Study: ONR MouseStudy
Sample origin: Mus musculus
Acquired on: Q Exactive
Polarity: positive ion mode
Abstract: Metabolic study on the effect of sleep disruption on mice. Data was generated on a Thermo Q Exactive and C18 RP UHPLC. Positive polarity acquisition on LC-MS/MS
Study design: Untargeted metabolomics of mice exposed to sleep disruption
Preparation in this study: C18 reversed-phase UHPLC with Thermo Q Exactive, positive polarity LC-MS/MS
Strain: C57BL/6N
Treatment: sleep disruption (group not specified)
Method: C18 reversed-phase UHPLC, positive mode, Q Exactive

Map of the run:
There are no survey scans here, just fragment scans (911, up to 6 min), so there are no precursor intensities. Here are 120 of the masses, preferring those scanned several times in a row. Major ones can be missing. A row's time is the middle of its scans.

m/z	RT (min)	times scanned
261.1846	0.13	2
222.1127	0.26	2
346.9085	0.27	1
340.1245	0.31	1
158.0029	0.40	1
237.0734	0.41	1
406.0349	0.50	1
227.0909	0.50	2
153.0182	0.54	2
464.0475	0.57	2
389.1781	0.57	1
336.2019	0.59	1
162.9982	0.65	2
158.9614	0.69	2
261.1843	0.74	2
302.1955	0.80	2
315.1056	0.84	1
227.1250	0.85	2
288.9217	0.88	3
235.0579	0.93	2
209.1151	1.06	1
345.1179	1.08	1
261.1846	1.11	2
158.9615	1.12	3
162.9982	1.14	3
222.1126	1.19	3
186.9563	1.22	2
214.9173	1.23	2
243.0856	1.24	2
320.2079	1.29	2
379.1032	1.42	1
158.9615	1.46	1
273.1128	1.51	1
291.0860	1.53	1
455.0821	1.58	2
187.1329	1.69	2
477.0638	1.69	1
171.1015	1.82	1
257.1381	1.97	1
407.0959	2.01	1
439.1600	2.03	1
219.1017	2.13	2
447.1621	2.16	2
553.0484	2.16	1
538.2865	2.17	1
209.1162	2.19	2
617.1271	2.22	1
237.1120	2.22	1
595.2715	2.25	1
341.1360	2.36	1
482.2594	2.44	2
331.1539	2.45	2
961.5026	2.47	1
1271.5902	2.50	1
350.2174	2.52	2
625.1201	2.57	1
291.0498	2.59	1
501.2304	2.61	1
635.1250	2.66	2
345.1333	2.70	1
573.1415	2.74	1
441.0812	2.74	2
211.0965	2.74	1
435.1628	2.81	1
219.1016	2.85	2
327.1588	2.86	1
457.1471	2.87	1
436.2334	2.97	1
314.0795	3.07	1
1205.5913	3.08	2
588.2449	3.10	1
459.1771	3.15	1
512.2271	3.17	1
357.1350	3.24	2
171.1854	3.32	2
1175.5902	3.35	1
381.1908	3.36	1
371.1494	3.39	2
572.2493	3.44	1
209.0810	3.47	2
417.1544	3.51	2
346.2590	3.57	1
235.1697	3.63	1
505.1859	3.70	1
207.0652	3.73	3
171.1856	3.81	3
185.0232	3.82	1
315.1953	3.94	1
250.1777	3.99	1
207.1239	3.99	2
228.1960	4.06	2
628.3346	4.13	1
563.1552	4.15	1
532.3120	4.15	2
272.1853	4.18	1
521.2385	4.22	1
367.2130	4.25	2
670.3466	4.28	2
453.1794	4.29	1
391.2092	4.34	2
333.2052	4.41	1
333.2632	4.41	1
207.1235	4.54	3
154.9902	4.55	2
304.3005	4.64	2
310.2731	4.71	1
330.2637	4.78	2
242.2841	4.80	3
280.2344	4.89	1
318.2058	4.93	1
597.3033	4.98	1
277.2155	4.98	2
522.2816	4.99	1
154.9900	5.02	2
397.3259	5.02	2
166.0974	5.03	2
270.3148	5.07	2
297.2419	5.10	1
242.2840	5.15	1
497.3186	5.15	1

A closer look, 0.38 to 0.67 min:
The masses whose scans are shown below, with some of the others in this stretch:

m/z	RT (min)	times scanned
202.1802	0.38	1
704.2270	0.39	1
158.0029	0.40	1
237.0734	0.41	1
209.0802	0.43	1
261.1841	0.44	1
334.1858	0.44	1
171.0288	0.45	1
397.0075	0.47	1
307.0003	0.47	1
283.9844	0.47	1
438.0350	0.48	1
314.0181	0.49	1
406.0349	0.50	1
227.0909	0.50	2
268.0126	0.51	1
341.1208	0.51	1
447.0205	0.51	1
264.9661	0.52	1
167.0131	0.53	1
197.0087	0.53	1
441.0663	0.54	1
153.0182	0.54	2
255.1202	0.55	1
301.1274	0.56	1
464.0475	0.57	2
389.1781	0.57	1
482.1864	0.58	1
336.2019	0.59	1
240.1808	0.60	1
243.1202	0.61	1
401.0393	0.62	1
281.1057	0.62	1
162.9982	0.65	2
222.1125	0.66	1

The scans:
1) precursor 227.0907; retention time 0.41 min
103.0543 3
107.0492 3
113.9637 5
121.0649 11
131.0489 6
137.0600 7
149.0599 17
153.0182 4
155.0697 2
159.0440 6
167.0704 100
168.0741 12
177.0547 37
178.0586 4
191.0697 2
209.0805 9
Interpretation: Ion C11H15O5+, likely [M+H]+ of C11H14O5; structure open.
Peak formulas, by exact mass: 121.0649 = C8H9O+; 131.0489 = C9H7O+; 137.0600 = C8H9O2+; 149.0599 = C9H9O2+; 153.0182 = C7H5O4+; 159.0440 = C10H7O2+; 167.0704 = C9H11O3+; 177.0547 = C10H9O3+; 209.0805 = C11H13O4+

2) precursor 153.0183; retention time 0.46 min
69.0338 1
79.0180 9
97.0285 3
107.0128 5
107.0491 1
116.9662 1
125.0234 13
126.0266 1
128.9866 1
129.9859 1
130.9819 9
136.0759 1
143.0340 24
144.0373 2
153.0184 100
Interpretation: Ion formula C7H5O4+; adduct and structure open. This scan alone may not settle the call.

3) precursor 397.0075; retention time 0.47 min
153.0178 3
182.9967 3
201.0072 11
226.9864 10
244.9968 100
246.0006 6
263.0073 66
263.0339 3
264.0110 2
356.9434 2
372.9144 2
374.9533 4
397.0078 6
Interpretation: Formula candidates: C12H13O13S+ 0.10.

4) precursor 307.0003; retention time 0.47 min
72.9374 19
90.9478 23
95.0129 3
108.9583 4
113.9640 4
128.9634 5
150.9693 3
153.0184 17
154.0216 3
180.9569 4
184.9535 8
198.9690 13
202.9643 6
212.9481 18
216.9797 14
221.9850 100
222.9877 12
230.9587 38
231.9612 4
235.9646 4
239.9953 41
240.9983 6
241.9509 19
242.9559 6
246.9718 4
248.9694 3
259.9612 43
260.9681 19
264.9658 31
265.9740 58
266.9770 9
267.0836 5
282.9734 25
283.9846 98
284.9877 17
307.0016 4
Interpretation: Reads as inorganic or metal-containing ion.

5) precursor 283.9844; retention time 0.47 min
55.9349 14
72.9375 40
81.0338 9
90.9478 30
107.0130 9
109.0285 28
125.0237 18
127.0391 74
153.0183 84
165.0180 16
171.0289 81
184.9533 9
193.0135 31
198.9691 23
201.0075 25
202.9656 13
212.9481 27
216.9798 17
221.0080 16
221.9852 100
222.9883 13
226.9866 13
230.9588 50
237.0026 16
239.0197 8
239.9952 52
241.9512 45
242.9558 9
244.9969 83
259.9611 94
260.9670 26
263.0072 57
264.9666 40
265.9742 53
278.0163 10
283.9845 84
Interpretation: Ion formula probably C8H9NNaO5P2+.

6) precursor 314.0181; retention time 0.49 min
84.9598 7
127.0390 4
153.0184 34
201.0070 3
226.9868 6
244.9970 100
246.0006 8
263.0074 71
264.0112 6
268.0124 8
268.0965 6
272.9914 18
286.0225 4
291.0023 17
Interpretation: Formula candidates: C8H12NO10S+ 0.09.

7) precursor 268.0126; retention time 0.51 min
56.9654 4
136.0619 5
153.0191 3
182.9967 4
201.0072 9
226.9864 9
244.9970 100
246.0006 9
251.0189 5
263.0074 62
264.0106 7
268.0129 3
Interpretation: Reads as metal adduct ion.

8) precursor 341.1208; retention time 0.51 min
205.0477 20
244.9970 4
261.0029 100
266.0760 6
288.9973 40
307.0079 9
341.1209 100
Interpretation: Ion formula C14H22NaO8+; adduct and structure open. This scan alone may not settle the call. Some main peaks are unassigned, so the spectrum may be mixed.

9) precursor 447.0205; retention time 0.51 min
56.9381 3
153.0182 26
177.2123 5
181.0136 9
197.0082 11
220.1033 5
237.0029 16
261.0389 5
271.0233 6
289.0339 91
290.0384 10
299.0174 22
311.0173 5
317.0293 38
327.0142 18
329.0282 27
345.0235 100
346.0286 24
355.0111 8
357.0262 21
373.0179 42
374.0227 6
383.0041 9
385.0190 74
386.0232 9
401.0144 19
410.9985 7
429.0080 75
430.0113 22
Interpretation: Formula candidates: C11H17N2O13P2+ 0.44. Precursor loses CH2O2 to 401.0144.

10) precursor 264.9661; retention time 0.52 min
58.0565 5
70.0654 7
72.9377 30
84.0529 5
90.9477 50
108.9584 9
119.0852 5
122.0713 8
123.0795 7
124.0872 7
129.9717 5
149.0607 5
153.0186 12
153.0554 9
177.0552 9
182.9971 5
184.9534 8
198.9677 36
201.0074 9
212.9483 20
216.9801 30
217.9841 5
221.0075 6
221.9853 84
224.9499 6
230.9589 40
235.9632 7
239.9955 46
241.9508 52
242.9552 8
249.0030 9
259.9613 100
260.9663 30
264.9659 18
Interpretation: Reads as inorganic or metal-containing ion.

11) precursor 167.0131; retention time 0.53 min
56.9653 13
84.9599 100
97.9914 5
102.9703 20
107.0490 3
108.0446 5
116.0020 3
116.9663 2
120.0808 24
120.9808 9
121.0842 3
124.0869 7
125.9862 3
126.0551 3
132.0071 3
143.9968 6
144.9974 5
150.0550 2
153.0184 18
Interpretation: Probably not a sample metabolite as such: calcium adduct ion, CaC5H7N2O2+.

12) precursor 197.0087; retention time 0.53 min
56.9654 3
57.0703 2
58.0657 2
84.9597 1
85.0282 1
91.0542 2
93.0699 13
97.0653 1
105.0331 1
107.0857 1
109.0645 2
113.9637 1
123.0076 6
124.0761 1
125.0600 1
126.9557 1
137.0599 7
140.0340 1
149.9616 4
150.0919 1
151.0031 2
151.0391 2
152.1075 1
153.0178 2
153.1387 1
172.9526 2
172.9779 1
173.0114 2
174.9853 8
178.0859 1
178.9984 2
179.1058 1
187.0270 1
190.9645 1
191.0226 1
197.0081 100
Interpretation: Precursor loses H2O to 178.9984, CO2 to 153.0178, CH2O2 to 151.0031, C2H2O3 to 123.0076.

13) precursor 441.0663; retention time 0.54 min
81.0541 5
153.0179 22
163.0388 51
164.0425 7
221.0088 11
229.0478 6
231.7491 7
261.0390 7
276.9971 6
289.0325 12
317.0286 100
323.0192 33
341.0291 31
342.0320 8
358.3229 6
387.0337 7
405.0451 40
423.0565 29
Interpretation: Precursor loses H2O to 423.0565, 2 H2O to 405.0451.

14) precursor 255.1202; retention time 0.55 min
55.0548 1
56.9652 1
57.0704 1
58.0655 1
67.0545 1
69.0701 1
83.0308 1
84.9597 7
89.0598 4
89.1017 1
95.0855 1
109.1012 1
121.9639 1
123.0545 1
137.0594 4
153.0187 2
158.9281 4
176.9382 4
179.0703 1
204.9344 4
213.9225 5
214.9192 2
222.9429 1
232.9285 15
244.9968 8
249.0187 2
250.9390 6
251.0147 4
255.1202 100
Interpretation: Reads as inorganic or metal-containing ion.

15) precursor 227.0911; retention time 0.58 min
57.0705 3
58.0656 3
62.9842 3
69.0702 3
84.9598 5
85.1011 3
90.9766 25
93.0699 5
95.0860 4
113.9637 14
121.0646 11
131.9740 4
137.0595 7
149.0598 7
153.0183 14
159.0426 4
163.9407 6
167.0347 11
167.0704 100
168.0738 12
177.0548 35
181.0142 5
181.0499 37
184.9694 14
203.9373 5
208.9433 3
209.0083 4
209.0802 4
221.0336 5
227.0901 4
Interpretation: Ion C11H15O5+, likely [M+H]+ of C11H14O5; structure open.
Peak formulas, by exact mass: 93.0699 = C7H9+; 95.0860 = C7H11+; 121.0646 = C8H9O+; 137.0595 = C8H9O2+; 149.0598 = C9H9O2+; 153.0183 = C7H5O4+; 167.0347 = C8H7O4+; 167.0704 = C9H11O3+; 177.0548 = C10H9O3+; 181.0499 = C9H9O4+; 209.0802 = C11H13O4+; 227.0901 = precursor

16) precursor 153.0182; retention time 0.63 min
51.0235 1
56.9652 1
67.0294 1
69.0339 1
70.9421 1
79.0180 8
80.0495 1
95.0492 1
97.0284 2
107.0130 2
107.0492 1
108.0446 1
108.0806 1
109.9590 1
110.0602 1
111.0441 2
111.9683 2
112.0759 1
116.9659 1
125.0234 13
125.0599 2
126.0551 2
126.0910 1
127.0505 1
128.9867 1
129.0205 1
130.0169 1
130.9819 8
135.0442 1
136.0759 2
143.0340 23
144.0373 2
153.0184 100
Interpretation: Ion formula C7H5O4+; adduct and structure open.

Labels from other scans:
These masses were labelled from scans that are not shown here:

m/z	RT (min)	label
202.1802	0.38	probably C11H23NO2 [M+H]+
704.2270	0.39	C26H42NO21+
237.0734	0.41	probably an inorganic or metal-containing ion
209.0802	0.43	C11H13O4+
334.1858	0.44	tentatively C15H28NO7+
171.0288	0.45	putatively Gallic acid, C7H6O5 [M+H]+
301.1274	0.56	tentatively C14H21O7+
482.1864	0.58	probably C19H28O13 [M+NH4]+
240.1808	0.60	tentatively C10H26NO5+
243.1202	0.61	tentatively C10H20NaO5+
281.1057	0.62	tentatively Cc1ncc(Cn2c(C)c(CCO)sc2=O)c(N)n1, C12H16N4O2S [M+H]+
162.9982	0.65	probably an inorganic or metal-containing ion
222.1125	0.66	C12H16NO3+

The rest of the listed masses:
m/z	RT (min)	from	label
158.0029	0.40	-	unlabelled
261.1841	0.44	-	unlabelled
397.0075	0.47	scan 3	unlabelled
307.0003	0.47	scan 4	probably an inorganic or metal-containing ion
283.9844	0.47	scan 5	tentatively C8H9NNaO5P2+
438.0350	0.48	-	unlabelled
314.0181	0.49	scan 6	unlabelled
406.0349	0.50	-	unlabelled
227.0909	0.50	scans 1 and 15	probably C11H14O5 [M+H]+
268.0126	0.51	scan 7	probably a metal adduct ion
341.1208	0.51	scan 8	probably C14H22NaO8+ (the spectrum may be mixed)
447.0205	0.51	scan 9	unlabelled
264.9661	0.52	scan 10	probably an inorganic or metal-containing ion
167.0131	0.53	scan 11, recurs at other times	probably a calcium adduct ion (perhaps background, or a peak's tail)
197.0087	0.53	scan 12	unlabelled
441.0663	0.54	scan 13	unlabelled
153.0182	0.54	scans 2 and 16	probably C7H5O4+
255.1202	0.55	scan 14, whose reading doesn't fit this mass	unlabelled
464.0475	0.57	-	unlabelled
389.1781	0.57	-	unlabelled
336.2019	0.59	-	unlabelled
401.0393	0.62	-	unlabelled